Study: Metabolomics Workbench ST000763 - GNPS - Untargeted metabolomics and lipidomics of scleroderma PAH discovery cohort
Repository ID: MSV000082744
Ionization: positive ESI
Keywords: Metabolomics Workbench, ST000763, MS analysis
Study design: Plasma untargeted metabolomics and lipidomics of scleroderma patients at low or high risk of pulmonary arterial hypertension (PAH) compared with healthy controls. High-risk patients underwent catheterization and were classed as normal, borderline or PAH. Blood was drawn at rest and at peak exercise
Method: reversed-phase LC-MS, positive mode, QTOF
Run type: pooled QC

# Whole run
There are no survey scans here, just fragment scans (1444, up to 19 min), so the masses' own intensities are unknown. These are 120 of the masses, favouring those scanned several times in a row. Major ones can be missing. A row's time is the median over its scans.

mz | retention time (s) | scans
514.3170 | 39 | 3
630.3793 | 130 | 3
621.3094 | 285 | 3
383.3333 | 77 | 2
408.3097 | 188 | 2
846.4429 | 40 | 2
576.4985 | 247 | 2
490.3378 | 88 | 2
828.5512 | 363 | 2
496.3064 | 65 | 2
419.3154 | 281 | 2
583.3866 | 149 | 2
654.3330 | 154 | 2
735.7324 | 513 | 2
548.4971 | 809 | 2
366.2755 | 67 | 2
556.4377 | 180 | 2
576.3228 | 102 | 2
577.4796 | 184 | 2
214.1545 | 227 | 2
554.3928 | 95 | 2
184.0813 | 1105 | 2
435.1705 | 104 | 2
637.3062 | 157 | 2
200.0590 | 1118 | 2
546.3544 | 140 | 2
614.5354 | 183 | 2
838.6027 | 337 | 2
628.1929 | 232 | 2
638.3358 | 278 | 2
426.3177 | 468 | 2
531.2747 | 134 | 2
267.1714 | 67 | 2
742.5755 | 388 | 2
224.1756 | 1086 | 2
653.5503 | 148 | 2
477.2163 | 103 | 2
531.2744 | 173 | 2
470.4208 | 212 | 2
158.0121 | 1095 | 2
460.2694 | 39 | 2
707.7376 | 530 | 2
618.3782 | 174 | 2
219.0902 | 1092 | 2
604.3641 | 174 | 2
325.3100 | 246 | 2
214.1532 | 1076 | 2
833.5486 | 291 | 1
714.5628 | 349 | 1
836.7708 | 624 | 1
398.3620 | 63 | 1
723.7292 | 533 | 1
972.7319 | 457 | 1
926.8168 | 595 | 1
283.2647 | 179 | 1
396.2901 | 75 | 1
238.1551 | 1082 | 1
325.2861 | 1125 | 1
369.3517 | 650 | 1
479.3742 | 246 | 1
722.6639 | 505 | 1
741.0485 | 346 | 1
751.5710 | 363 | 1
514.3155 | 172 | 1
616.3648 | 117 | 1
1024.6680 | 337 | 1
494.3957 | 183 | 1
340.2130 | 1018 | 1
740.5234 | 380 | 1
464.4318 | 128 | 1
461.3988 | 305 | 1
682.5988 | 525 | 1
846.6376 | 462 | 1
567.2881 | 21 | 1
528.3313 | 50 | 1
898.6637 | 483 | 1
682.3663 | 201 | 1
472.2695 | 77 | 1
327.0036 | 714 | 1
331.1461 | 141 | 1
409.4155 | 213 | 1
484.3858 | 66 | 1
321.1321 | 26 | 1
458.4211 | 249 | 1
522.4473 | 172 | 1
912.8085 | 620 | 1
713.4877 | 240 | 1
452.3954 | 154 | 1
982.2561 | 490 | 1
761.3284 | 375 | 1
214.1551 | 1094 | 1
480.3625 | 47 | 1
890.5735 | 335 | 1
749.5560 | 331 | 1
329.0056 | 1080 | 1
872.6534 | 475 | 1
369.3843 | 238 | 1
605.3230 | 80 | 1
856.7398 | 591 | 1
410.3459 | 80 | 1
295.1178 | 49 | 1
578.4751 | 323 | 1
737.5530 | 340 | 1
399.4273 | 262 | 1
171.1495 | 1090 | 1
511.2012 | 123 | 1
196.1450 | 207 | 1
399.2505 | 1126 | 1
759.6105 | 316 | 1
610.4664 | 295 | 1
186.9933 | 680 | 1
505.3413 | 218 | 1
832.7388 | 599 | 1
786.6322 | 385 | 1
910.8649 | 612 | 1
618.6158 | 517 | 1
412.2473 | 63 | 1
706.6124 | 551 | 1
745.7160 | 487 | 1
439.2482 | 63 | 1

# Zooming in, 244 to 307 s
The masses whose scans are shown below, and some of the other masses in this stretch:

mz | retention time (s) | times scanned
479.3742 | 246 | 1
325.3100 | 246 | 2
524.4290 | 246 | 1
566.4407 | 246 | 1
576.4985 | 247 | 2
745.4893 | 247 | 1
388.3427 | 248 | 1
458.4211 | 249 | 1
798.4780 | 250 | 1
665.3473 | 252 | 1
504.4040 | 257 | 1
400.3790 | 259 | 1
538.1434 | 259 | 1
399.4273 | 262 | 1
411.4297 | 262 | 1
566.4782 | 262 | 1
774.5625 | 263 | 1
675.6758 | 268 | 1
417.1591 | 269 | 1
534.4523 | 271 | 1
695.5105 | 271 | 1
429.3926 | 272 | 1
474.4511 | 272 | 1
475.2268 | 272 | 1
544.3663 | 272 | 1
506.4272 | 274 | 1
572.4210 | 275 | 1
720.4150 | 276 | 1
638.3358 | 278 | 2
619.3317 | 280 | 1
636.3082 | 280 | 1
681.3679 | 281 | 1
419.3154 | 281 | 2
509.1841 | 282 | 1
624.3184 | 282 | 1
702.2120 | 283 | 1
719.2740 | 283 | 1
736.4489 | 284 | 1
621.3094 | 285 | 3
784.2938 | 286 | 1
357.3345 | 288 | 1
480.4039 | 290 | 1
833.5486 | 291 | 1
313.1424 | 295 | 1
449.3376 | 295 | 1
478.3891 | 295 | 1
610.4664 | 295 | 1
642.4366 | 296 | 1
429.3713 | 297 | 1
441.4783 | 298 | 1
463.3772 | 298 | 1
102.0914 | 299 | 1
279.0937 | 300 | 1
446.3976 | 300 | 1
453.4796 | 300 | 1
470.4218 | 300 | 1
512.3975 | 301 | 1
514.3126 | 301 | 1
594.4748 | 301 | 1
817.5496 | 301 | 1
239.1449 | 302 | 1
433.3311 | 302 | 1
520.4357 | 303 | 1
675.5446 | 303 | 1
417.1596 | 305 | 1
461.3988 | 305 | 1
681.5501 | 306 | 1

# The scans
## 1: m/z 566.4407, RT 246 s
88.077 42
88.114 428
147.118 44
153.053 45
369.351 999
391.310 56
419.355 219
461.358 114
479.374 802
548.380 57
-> Ion formula C33H60NO6+; adduct and structure open. (p = 0.91). Likely class: Steroids and steroid derivatives.
Annotated peaks: 479.374 = C29H51O5+ (C4H9NO lost); 369.351 = C27H45+ (C6H15NO6 lost); 147.118 = C11H15+

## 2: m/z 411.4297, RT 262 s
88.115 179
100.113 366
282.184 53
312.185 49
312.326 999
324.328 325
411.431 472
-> Ion formula C26H55N2O+; adduct and structure open. (p = 0.94).
Annotated peaks: 411.431 = C26H55N2O+ precursor; 324.328 = C21H42NO+ (C5H13N lost); 312.326 = C20H42NO+ (C6H13N lost); 100.113 = C6H14N+

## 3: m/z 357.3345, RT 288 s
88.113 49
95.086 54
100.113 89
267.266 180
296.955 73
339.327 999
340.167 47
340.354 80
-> Likely formula C22H44O3 ([M+H]+, ion C22H45O3+). (p = 0.95). Likely class: Fatty Acyls.
Chance of each structure for C22H44O3 [M+H]+: 18% 3-hydroxybutyl octadecanoate, CCCCCCCCCCCCCCCCCC(=O)OCCC(C)O; 4% 2-hydroxybutyl octadecanoate, CCCCCCCCCCCCCCCCCC(=O)OCC(O)CC; 78% something else
Annotated peaks: 339.327 = C22H43O2+ (H2O lost); 267.266 = C18H35O+ (C4H10O2 lost); 95.086 = C7H11+

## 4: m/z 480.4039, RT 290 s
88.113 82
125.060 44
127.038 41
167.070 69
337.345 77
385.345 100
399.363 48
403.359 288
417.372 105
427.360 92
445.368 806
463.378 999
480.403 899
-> Ion formula C29H54NO4+; adduct and structure open. (p = 1.00).
Annotated peaks: 480.403 = C29H54NO4+ precursor; 463.378 = C29H51O4+ (NH3 lost); 445.368 = C29H49O3+ (H2O + NH3 lost); 427.360 = C29H47O2+ (2 H2O + NH3 lost); 417.372 = C28H49O2+ (CH5NO2 lost); 403.359 = C27H47O2+ (C2H7NO2 lost); 399.363 = C28H47O+; 385.345 = C27H45O+; 337.345 = C23H45O+ (C6H9NO3 lost); 167.070 = C9H11O3+; 127.038 = C6H7O3+; 125.060 = C7H9O2+

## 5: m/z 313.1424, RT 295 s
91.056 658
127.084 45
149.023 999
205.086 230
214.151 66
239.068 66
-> Likely Benzyl butyl phthalate, CCCCOC(=O)c1ccccc1C(=O)OCc1ccccc1 or a close isomer (C19H20O4, [M+H]+). (p = 0.79). Likely class: Benzene and substituted derivatives. A better scan would help confirm this.
Annotated peaks: 205.086 = C12H13O3+ (C7H8O lost); 149.023 = C8H5O3+ (C11H16O lost)

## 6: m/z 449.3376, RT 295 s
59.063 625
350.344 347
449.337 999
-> Tentative composition C29H46NaO2+. This ion alone may not settle the call.

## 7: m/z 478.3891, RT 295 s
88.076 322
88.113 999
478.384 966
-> Tentative formulas, best first: C29H52NO4+ 0.68. Top candidate: [M+H]+ of C29H51NO4. If C29H52NO4+: fragment formulas: 88.113 C5H14N+, 88.076 C4H10NO+. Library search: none.

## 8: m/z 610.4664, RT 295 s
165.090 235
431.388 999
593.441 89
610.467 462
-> [M+NH4]+ of C35H60O7; a weak lead is Cc1c(C)c2c(c(C)c1OC1OC(CO)C(O)C(O)C1O)CCC(C)(CCCC(C)CCCC(C)CCCC(C)C)O2 or something close to it. (p = 0.68). Likely class: Prenol lipids.
Annotated peaks: 610.467 = C35H64NO7+ precursor; 593.441 = C35H61O7+ (NH3 lost); 431.388 = C29H51O2+ (C6H13NO5 lost); 165.090 = C10H13O2+

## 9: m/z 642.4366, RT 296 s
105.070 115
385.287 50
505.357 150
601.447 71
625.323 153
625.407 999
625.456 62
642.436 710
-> Tentative composition C38H60NO7+. (p = 0.51).
Chance of each structure for C38H56O7 [M+NH4]+: 10% CCCCCCCCCCCCCCCC(=O)OCC(O)C1OC(c2ccc(C)cc2)OC2COC(c3ccc(C)cc3)OC21 (in silico); 90% something else
Annotated peaks: 642.436 = C38H60NO7+ precursor; 625.407 = C38H57O7+ (NH3 lost); 105.070 = C8H9+

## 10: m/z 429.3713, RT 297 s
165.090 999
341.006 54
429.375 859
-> Likely formula C29H48O2 ([M+H]+, ion C29H49O2+). (p = 0.80). Likely class: Prenol lipids.
Chance of each structure for C29H48O2 [M+H]+: 19% Cc1c(C)c2c(c(C)c1O)CCC(C)(C=CCC(C)CCCC(C)CCCC(C)C)O2; 5% Cc1c(C)c2c(c(C)c1O)CCC(C)(CCCC(C)CCCC(C)CCC1CC1C)O2; 4% C=C(C)C(CCC(C)CCCC(C)C)CCC1(C)CCc2c(C)c(O)c(C)c(C)c2O1; 3% CCCCCCCCCCCCCC=CCC1(C)CCc2c(C)c(O)c(C)c(C)c2O1; 69% something else
Annotated peaks: 429.375 = C29H49O2+ precursor; 165.090 = C10H13O2+

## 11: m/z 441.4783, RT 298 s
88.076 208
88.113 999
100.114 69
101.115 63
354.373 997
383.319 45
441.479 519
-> Small ions: 88.113 C5H14N+, 88.076 C4H10NO+. Tentative formulas, best first: C28H61N2O+ 0.44. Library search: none.

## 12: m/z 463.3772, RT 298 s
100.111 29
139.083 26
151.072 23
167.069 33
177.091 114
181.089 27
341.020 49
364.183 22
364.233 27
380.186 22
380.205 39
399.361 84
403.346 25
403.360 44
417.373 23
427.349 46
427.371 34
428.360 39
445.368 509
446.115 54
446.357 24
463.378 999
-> Tentative composition C29H51O4+. A better scan would help confirm this. (p = 0.78).
Chance of each structure for C29H50O4 [M+H]+: 15% Alpha-Tocospiro A, CC(=O)C1(O)C(C)=C(C)C(=O)C12CCC(C)(CCCC(C)CCCC(C)CCCC(C)C)O2; 9% CC(=O)C12OC(C)(CCCC(C)CCCC(C)CCCC(C)C)CCC1(O)C(=O)C(C)=C2C; 7% CC1=C2CCC(C)(CCCC(C)CCCC(C)CCCC(C)C)OC23OC3(C)C(C)(O)C1=O; 69% something else
Annotated peaks: 463.378 = C29H51O4+ precursor; 445.368 = C29H49O3+ (H2O lost); 417.373 = C28H49O2+ (CH2O2 lost); 403.360 = C27H47O2+ (C2H4O2 lost); 399.361 = C28H47O+ (CH2O2 + H2O lost); 177.091 = C11H13O2+; 167.069 = C9H11O3+

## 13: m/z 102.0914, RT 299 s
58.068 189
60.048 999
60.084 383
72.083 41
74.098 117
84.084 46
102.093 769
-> Tentative composition C5H12NO+.

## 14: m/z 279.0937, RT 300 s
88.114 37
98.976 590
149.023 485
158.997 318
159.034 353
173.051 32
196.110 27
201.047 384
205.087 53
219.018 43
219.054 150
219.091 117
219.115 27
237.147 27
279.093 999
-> Ion formula C18H16OP+; adduct and structure open. Some main peaks are unassigned, so the spectrum may be mixed.

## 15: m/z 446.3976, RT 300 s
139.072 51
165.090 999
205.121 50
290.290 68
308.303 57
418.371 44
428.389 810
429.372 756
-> Appears at about the same time as scan 10, and the two masses fit one molecule, C29H48O2, as [M+H]+ there and [M+NH4]+ here. So this ion is probably C29H52NO2+.
Annotated peaks: 429.372 = C29H49O2+ (NH3 lost); 428.389 = C29H50NO+ (H2O lost); 418.371 = C27H48NO2+ (C2H4 lost)

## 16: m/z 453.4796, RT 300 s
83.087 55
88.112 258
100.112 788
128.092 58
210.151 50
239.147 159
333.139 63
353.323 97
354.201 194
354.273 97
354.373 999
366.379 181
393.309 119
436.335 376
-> Small ions: 100.112 C6H14N+, 88.112 C5H14N+. No confident formula. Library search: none.

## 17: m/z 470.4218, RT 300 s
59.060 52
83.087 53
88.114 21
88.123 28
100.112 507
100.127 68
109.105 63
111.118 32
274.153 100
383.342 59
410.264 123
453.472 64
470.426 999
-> Tentative formulas, best first: C28H56NO4+ 0.61. If C28H56NO4+: assigned product ions: 111.118 C8H15+, 100.112 C6H14N+, 83.087 C6H11+. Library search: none.

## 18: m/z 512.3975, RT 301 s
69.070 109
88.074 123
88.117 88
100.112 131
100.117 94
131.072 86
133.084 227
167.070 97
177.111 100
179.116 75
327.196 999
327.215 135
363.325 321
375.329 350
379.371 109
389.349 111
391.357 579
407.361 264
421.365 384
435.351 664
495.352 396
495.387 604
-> Likely formula C29H50O6 ([M+NH4]+, ion C29H54NO6+). A better scan would help confirm this. (p = 0.84).
Annotated peaks: 435.351 = C27H47O4+ (C2H7NO2 lost); 421.365 = C27H49O3+ (C2H5NO3 lost); 391.357 = C26H47O2+ (C3H7NO4 lost); 375.329 = C25H43O2+ (C4H11NO4 lost); 363.325 = C24H43O2+ (C5H11NO4 lost); 327.215 = C18H31O5+ (C11H23NO lost); 167.070 = C9H11O3+; 131.072 = C6H11O3+; 69.070 = C5H9+

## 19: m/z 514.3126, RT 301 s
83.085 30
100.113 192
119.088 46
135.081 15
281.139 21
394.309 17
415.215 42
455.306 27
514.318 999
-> Tentative composition C30H44NO6+. (p = 0.81).
Annotated peaks: 514.318 = C30H44NO6+ precursor; 394.309 = C27H40NO+ (C3H4O5 lost); 281.139 = C15H21O5+; 135.081 = C9H11O+; 100.113 = C6H14N+; 83.085 = C6H11+

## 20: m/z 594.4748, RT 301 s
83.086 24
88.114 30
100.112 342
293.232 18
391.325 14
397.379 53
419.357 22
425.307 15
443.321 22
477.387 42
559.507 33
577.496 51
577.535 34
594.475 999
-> Small ions: 100.112 C6H14N+, 83.086 C6H11+. No confident formula. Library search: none.

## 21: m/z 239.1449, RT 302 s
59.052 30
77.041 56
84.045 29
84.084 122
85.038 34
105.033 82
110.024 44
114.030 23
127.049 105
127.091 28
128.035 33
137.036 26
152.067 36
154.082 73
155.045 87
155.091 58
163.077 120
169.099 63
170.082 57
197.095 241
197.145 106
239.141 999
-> No confident formula. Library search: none.

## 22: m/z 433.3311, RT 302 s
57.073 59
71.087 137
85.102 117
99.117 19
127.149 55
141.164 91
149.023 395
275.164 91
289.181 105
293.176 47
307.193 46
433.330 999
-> Likely formula C27H44O4 ([M+H]+, ion C27H45O4+). (p = 1.00). Likely class: Benzene and substituted derivatives.
Annotated peaks: 433.330 = C27H45O4+ precursor; 293.176 = C17H25O4+ (C10H20 lost); 289.181 = C18H25O3+ (C9H20O lost); 275.164 = C17H23O3+ (C10H22O lost); 149.023 = C8H5O3+; 141.164 = C10H21+; 127.149 = C9H19+; 99.117 = C7H15+; 85.102 = C6H13+; 71.087 = C5H11+

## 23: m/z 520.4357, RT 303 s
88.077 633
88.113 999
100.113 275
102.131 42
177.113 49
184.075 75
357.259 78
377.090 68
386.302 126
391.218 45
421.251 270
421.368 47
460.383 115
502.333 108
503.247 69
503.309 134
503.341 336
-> Small ions: 100.113 C6H14N+, 88.113 C5H14N+, 88.077 C4H10NO+. No confident formula. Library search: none.

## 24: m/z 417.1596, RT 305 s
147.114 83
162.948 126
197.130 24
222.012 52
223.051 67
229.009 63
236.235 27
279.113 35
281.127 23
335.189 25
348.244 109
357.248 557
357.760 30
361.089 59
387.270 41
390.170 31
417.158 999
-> Tentative composition C19H31O6P2+.

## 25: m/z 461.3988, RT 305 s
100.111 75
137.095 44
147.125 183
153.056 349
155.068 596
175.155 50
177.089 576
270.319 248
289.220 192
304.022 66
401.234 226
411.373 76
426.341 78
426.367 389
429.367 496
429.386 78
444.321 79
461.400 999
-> Ion formula C30H53O3+; adduct and structure open. A better scan would help confirm this.

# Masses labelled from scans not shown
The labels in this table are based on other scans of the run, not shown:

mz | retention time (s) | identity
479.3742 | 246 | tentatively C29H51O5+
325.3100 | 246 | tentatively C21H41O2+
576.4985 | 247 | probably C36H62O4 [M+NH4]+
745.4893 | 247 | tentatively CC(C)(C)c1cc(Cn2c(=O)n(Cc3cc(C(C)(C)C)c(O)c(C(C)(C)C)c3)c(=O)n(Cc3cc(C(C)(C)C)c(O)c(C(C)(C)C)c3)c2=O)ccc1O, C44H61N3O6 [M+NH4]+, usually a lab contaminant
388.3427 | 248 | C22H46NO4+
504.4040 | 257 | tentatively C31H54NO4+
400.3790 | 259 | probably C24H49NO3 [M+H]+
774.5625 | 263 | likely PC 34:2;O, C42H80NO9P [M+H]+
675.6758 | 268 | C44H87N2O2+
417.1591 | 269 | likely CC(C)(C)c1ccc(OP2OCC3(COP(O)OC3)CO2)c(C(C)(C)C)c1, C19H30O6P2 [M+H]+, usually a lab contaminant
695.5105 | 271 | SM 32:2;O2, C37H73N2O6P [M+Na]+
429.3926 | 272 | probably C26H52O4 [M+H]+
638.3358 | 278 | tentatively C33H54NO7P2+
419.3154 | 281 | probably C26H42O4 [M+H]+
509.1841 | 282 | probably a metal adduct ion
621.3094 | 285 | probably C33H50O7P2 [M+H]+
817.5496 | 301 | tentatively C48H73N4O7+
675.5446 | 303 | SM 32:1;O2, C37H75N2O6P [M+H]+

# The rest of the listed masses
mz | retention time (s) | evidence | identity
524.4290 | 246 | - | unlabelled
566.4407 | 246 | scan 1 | C33H60NO6+
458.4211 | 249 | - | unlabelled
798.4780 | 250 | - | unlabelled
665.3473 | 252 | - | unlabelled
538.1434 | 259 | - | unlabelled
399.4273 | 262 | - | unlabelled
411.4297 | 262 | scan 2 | C26H55N2O+
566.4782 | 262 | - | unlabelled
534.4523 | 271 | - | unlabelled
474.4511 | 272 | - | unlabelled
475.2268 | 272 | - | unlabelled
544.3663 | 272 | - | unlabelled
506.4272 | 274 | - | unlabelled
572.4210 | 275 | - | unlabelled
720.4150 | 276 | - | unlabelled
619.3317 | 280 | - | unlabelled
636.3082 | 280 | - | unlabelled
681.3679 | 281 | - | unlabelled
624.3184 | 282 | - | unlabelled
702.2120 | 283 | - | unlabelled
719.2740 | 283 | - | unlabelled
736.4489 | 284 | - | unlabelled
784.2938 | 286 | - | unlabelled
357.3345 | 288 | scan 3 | probably C22H44O3 [M+H]+
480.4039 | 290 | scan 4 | C29H54NO4+
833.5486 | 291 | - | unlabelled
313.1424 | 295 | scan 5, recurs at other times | likely Benzyl butyl phthalate or an isomer, C19H20O4 [M+H]+, usually a lab contaminant (perhaps background, or a peak's tail)
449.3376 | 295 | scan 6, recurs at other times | tentatively C29H46NaO2+ (perhaps background, or a peak's tail)
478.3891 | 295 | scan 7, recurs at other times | unlabelled (perhaps background, or a peak's tail)
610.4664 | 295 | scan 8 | tentatively Cc1c(C)c2c(c(C)c1OC1OC(CO)C(O)C(O)C1O)CCC(C)(CCCC(C)CCCC(C)CCCC(C)C)O2 or an isomer, C35H60O7 [M+NH4]+
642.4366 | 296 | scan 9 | tentatively C38H60NO7+
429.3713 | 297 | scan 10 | probably C29H48O2 [M+H]+
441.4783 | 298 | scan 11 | unlabelled
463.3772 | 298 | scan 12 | tentatively C29H51O4+
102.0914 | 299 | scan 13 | tentatively C5H12NO+
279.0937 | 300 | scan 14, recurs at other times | probably C18H16OP+ (the spectrum may be mixed) (perhaps background, or a peak's tail)
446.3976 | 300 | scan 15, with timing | probably [M+NH4]+ of the molecule that gives 429.3713 (C29H48O2)
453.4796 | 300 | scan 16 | unlabelled
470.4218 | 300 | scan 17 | unlabelled
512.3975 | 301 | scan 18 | probably C29H50O6 [M+NH4]+
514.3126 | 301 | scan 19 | tentatively C30H44NO6+
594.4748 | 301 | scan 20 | unlabelled
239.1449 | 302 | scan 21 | unlabelled
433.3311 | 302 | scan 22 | probably C27H44O4 [M+H]+
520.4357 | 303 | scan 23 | unlabelled
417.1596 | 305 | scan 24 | tentatively C19H31O6P2+
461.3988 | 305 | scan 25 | probably C30H53O3+
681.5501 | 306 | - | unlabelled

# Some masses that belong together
- At 297 s, 2 masses probably come from one molecule, C29H48O2: 429.3713 [M+H]+ and 446.3976 [M+NH4]+.